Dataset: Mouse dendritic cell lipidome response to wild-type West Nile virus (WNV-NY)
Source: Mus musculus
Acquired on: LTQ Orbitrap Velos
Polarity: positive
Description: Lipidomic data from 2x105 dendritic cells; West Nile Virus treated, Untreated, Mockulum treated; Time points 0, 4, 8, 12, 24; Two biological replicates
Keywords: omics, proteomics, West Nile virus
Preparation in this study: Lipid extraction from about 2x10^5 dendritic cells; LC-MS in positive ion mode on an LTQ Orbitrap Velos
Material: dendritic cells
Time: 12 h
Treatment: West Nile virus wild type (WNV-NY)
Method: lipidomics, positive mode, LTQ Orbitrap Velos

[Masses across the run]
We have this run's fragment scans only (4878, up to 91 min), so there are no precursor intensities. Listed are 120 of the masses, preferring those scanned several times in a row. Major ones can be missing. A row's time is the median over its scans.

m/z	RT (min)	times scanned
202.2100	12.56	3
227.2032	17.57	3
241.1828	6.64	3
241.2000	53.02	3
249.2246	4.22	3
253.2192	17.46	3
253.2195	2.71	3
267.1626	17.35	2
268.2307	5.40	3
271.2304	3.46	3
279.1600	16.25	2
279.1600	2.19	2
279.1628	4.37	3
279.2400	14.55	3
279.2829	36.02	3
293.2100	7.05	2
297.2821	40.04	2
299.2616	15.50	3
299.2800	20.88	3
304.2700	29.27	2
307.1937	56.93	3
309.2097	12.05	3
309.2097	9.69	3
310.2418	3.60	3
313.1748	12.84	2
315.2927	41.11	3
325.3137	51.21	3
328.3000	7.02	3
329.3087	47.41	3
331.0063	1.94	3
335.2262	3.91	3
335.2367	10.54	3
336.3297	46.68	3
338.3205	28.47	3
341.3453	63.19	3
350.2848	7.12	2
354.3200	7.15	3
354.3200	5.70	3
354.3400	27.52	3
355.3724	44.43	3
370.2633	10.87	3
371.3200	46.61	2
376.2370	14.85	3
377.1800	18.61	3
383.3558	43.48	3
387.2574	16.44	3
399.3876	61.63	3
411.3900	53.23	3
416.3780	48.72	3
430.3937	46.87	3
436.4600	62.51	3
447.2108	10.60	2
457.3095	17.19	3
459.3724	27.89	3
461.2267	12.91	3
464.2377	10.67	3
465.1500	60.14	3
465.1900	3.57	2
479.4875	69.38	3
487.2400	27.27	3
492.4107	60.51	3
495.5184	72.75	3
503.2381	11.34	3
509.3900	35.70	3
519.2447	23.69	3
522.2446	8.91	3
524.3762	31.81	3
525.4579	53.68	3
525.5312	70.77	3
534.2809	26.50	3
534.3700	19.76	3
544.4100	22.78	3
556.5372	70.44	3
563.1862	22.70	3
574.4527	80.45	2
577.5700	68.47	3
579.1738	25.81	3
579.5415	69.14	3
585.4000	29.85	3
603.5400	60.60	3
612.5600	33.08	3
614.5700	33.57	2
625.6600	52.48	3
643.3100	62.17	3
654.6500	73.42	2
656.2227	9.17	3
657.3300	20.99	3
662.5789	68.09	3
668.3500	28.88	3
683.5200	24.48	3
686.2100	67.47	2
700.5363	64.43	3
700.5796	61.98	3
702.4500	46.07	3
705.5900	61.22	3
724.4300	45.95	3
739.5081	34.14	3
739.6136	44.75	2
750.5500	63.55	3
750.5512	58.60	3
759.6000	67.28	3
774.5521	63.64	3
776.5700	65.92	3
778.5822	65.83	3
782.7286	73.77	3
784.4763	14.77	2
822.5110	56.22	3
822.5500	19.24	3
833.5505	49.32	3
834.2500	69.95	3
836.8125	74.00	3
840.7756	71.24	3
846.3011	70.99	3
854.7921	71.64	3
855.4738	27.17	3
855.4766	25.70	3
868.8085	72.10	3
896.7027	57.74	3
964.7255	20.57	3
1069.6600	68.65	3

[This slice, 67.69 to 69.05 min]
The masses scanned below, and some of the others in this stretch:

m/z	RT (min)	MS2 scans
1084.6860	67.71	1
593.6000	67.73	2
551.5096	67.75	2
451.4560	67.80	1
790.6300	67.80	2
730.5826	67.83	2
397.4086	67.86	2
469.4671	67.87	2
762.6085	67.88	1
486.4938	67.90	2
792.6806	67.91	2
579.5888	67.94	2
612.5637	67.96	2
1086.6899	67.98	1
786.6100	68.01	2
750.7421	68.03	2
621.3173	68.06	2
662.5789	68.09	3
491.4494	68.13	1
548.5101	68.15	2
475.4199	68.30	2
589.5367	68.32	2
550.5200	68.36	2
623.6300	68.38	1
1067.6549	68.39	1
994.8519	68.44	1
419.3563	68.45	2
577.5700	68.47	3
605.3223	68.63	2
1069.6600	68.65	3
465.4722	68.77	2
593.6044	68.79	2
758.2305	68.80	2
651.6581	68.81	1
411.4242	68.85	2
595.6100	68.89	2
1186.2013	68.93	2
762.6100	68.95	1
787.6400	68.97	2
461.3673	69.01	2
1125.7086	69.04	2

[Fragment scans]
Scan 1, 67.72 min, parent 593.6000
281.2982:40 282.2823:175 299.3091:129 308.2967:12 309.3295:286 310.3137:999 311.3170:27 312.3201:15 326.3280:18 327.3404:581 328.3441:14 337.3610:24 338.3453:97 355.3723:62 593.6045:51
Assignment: Likely CCCCCCCCCCCCCCCCCC(=O)NCCNC(=O)CCCCCCCCCCCCCCCCC or a close isomer (C38H76N2O2, [M+H]+). (p = 0.73). Likely class: Fatty Acyls.
Annotated peaks:
- 593.6045 precursor
- 355.3723 C22H47N2O+
- 338.3453 C22H44NO+
- 327.3404 C20H43N2O+
- 310.3137 C20H40NO+
- 309.3295 C20H41N2+
- 299.3091 C18H39N2O+
- 282.2823 C18H36NO+

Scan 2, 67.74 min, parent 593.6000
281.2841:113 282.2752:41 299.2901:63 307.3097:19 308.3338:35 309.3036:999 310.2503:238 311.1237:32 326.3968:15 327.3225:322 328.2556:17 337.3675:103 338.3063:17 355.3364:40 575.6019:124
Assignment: Likely CCCCCCCCCCCCCCCCCC(=O)NCCNC(=O)CCCCCCCCCCCCCCCCC or a close isomer (C38H76N2O2, [M+H]+). (p = 0.71). Likely class: Fatty Acyls. This scan alone may not settle the call.
Annotated peaks:
- 355.3364 C21H43N2O2+
- 281.2841 C19H37O+

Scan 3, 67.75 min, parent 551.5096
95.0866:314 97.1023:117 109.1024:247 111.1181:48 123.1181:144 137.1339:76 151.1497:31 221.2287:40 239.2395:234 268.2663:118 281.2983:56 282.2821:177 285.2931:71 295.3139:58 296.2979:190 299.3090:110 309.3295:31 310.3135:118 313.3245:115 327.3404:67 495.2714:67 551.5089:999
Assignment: Ion formula probably C35H67O4+. This scan alone may not settle the call. (p = 0.66).
Annotated peaks:
- 551.5089 precursor
- 239.2395 C16H31O+
- 221.2287 C16H29+
- 151.1497 C11H19+
- 137.1339 C10H17+
- 123.1181 C9H15+
- 111.1181 C8H15+
- 109.1024 C8H13+
- 97.1023 C7H13+
- 95.0866 C7H11+

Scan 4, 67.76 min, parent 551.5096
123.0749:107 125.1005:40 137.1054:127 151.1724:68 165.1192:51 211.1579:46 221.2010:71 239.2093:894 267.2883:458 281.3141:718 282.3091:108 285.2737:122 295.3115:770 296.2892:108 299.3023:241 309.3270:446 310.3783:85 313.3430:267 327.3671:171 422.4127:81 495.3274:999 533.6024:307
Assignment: Ion formula probably C35H67O4+. This scan alone may not settle the call. Some main peaks are unassigned, so the spectrum may be mixed.

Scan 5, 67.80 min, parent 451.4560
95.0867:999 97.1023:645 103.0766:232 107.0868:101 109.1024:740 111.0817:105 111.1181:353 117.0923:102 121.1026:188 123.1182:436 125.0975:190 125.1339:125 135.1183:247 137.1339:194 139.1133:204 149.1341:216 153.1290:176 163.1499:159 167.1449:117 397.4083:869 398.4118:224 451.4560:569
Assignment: Tentative formulas, best first: C30H59O2+, score 0.52. Under C30H59O2+: fragments: 397.4083 C26H53O2+, 167.1449 C11H19O+, 163.1499 C12H19+, 153.1290 C10H17O+, 149.1341 C11H17+, 139.1133 C9H15O+, 137.1339 C10H17+, 135.1183 C10H15+, 125.1339 C9H17+, 125.0975 C8H13O+, 123.1182 C9H15+, 121.1026 C9H13+, 117.0923 C6H13O2+, 111.1181 C8H15+, 111.0817 C7H11O+, 109.1024 C8H13+, 107.0868 C8H11+, 103.0766 C5H11O2+, 97.1023 C7H13+, 95.0867 C7H11+. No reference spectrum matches.

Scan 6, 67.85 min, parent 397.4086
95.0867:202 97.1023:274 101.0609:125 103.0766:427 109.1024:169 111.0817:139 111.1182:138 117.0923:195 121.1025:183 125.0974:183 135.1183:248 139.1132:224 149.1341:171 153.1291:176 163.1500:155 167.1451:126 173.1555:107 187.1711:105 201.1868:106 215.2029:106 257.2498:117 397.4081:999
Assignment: Ion formula probably C26H53O2+. (p = 0.85). Likely class: Fatty Acyls.
Annotated peaks:
- 397.4081 precursor
- 257.2498 C16H33O2+
- 215.2029 C13H27O2+
- 201.1868 C12H25O2+
- 187.1711 C11H23O2+
- 173.1555 C10H21O2+
- 167.1451 C11H19O+
- 163.1500 C12H19+
- 153.1291 C10H17O+
- 149.1341 C11H17+
- 139.1132 C9H15O+
- 135.1183 C10H15+
- 125.0974 C8H13O+
- 121.1025 C9H13+
- 117.0923 C6H13O2+
- 111.1182 C8H15+
- 111.0817 C7H11O+
- 109.1024 C8H13+
- 103.0766 C5H11O2+
- 101.0609 C5H9O2+
- 97.1023 C7H13+
- 95.0867 C7H11+

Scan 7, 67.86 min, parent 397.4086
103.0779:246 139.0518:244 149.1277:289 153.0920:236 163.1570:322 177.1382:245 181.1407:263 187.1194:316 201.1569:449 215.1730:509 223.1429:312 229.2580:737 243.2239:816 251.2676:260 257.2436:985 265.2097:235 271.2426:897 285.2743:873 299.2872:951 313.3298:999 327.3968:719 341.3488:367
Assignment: Ion formula probably C26H53O2+. This scan alone may not settle the call. Some main peaks are unassigned, so the spectrum may be mixed.

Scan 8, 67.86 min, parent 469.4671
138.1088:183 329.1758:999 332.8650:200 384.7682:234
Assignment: Ion formula probably C30H61O3+. Another ion of the same compound would help confirm this.

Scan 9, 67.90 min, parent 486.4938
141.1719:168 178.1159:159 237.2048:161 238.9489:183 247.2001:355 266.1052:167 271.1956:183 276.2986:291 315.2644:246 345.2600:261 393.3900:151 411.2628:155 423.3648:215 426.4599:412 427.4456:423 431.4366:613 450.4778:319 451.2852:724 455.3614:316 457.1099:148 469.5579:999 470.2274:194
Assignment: Ion formula probably C30H64NO3+. This scan alone may not settle the call.

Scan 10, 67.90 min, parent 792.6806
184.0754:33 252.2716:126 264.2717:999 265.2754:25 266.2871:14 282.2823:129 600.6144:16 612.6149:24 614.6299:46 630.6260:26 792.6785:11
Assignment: Probably HexCer 42:2;O2, C48H91NO8, as [M+H-H2O]+. (p = 0.82).
Annotated peaks:
- 792.6785 precursor
- 614.6299 C42H80NO+
- 282.2823 C18H36NO+
- 264.2717 C18H34N+
- 252.2716 C17H34N+

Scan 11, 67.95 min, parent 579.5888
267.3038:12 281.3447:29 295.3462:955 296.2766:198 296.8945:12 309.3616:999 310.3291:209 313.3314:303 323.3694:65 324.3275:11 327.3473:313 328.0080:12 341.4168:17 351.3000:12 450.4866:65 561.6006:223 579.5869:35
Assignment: The ion is C37H75N2O2+. This scan alone may not settle the call. Some main peaks are unassigned, so the spectrum may be mixed.

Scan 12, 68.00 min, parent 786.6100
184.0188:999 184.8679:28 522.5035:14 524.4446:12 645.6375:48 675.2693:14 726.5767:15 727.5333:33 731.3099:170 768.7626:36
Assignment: Ion formula probably C44H85NO8P+. (p = 0.69).
Annotated peaks:
- 184.0188 C7H7NO3P+

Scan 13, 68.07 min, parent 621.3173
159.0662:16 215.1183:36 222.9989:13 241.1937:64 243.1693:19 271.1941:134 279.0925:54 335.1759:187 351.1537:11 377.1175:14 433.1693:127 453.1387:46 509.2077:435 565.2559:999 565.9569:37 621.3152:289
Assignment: Ion C33H51O7P2+, likely [M+H]+ of C33H50O7P2; structure open. (p = 0.89). Likely class: Benzene and substituted derivatives. This scan alone may not settle the call.
Candidates for C33H50O7P2 [M+H]+, with the chance of each:
- CC(C)(C)c1ccc(OP2OCC3(CO2)COP(=O)(Oc2ccc(C(C)(C)C)cc2C(C)(C)C)OC3)c(C(C)(C)C)c1, p=0.29
- CC(C)(C)c1ccc(OP2(=O)OCC3(CO2)COP(=O)(c2ccc(C(C)(C)C)cc2C(C)(C)C)OC3)c(C(C)(C)C)c1 (in silico), p=0.03
- other, p=0.68
Annotated peaks:
- 621.3152 precursor
- 565.2559 C29H43O7P2+
- 433.1693 C23H31O4P2+
- 271.1941 C15H27O4+

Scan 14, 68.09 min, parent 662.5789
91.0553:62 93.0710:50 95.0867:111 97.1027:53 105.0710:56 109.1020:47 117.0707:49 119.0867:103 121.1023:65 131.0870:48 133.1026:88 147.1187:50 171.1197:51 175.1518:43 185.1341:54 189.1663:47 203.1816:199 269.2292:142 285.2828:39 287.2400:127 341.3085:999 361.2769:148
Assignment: Ion formula probably C41H76NO5+.
Annotated peaks:
- 361.2769 C23H37O3+
- 341.3085 C21H41O3+
- 287.2400 C20H31O+
- 269.2292 C20H29+
- 203.1816 C15H23+
- 189.1663 C14H21+
- 185.1341 C14H17+
- 175.1518 C13H19+
- 171.1197 C13H15+
- 147.1187 C11H15+
- 133.1026 C10H13+
- 131.0870 C10H11+
- 121.1023 C9H13+
- 119.0867 C9H11+
- 117.0707 C9H9+
- 109.1020 C8H13+
- 105.0710 C8H9+
- 97.1027 C7H13+
- 95.0867 C7H11+
- 93.0710 C7H9+
- 91.0553 C7H7+

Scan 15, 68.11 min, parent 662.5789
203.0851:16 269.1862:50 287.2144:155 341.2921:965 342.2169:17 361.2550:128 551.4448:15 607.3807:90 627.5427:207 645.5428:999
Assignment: Ion formula probably C41H76NO5+.

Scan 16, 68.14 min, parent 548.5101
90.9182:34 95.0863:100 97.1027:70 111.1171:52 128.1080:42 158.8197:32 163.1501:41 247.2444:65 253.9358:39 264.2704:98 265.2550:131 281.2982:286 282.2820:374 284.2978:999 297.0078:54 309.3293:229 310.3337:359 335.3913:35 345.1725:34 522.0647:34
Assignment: By mass alone: 111.1171 C8H15+, 97.1027 C7H13+. Formula: undetermined. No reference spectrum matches.

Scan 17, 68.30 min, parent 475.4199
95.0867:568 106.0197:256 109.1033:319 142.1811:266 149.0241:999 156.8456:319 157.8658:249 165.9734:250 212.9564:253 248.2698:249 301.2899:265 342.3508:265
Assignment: Ion formula probably C31H55O3+. This scan alone may not settle the call.

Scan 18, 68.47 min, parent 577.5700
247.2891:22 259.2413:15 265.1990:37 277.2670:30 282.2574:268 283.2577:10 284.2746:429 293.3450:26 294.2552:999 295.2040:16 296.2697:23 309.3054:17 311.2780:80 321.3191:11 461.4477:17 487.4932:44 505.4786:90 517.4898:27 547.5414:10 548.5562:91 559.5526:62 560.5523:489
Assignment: Ion C37H73N2O2+, likely [M+H]+ of C37H72N2O2; structure open. (p = 0.80). Likely class: Fatty Acyls. This scan alone may not settle the call.
Candidates for C37H72N2O2 [M+H]+, with the chance of each:
- CCCCCCCCC=CCCCCCCCC(=O)NCNC(=O)CCCCCCCCCCCCCCCCC (in silico), p=0.10
- other, p=0.90
Annotated peaks:
- 560.5523 C37H70NO2+
- 505.4786 C32H61N2O2+
- 487.4932 C34H63O+
- 311.2780 C23H35+

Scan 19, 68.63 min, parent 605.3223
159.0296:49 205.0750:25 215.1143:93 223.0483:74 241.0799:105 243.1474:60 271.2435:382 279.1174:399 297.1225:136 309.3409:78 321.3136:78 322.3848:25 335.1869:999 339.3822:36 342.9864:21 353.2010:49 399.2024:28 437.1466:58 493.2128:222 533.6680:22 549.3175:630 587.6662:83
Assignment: Ion formula probably C33H51O6P2+. This scan alone may not settle the call.

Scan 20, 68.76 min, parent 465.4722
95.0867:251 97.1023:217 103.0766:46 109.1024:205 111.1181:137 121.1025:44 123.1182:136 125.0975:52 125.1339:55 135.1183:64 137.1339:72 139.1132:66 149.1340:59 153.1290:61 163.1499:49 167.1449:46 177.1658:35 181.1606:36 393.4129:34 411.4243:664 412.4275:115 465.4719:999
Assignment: Tentative formulas, best first: C31H61O2+, score 0.53. Under C31H61O2+: fragments: 411.4243 C27H55O2+, 393.4129 C27H53O+, 181.1606 C12H21O+, 177.1658 C13H21+, 167.1449 C11H19O+, 163.1499 C12H19+, 153.1290 C10H17O+, 149.1340 C11H17+, 139.1132 C9H15O+, 137.1339 C10H17+, 135.1183 C10H15+, 125.1339 C9H17+, 125.0975 C8H13O+, 123.1182 C9H15+, 121.1025 C9H13+, 111.1181 C8H15+, 109.1024 C8H13+, 103.0766 C5H11O2+, 97.1023 C7H13+, 95.0867 C7H11+. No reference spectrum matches.

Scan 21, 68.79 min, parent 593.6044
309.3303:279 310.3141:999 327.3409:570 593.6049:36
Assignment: Likely CCCCCCCCCCCCCCCCCC(=O)NCCNC(=O)CCCCCCCCCCCCCCCCC or a close isomer (C38H76N2O2, [M+H]+). (p = 0.75).
Annotated peaks:
- 593.6049 precursor
- 327.3409 C20H43N2O+
- 310.3141 C20H40NO+
- 309.3303 C20H41N2+

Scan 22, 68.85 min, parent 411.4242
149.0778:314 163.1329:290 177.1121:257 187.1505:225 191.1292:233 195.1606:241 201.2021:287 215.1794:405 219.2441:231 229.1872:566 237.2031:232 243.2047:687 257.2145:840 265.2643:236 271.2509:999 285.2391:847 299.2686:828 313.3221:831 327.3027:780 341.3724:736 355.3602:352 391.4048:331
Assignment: Ion formula probably C27H55O2+. This scan alone may not settle the call. Some main peaks are unassigned, so the spectrum may be mixed.

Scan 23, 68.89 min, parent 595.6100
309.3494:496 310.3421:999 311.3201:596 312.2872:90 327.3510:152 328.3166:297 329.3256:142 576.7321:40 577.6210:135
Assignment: Ion formula probably C38H77N2O2+. The selected precursor is its M+2 isotope peak.

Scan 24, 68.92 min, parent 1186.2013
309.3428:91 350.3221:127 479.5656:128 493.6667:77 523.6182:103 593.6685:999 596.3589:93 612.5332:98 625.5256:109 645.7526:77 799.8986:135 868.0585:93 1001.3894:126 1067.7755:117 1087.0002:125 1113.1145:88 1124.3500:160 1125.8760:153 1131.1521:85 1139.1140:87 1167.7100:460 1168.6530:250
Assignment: Ion formula probably C76H153N4O4+. Another ion of the same compound would help confirm this.

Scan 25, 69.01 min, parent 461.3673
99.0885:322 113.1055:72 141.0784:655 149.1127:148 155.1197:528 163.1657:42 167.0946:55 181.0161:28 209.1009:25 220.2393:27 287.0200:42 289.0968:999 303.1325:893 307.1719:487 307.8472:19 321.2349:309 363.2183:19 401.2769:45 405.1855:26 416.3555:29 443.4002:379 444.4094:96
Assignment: Ion formula probably C29H49O4+. This scan alone may not settle the call. Some main peaks are unassigned, so the spectrum may be mixed.

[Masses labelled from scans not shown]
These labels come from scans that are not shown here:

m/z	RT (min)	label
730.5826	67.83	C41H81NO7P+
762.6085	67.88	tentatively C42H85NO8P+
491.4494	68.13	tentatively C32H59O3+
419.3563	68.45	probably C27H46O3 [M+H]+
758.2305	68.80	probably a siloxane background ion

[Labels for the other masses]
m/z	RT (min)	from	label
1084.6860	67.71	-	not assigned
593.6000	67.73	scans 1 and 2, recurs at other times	likely CCCCCCCCCCCCCCCCCC(=O)NCCNC(=O)CCCCCCCCCCCCCCCCC or an isomer, C38H76N2O2 [M+H]+, usually a lab contaminant (perhaps background, or a peak's tail)
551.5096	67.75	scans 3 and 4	tentatively C35H67O4+
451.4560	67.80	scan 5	not assigned
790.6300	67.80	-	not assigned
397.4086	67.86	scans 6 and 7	tentatively C26H53O2+
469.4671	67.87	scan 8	tentatively C30H61O3+
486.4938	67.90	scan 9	tentatively C30H64NO3+
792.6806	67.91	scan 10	likely HexCer 42:2;O2, C48H91NO8 [M+H-H2O]+
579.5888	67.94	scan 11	probably C37H75N2O2+ (the spectrum may be mixed)
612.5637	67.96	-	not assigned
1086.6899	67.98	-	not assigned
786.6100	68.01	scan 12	tentatively C44H85NO8P+
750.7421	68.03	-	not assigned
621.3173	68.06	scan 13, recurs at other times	probably C33H50O7P2 [M+H]+ (perhaps background, or a peak's tail)
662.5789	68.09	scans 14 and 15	tentatively C41H76NO5+
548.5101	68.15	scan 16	not assigned
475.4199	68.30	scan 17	tentatively C31H55O3+
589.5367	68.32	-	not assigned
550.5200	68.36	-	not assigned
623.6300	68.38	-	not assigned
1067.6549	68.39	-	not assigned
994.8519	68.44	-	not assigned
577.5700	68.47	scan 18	probably C37H72N2O2 [M+H]+
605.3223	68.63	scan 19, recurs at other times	tentatively C33H51O6P2+ (perhaps background, or a peak's tail)
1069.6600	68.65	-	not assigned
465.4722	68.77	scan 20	not assigned
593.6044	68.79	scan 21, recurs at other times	likely CCCCCCCCCCCCCCCCCC(=O)NCCNC(=O)CCCCCCCCCCCCCCCCC or an isomer, C38H76N2O2 [M+H]+, usually a lab contaminant (perhaps background, or a peak's tail)
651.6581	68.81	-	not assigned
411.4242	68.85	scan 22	tentatively C27H55O2+ (the spectrum may be mixed)
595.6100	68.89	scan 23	perhaps an isotope peak of C38H77N2O2+
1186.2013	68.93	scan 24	tentatively C76H153N4O4+
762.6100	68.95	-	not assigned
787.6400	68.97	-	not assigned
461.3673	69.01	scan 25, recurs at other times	tentatively C29H49O4+ (the spectrum may be mixed) (perhaps background, or a peak's tail)
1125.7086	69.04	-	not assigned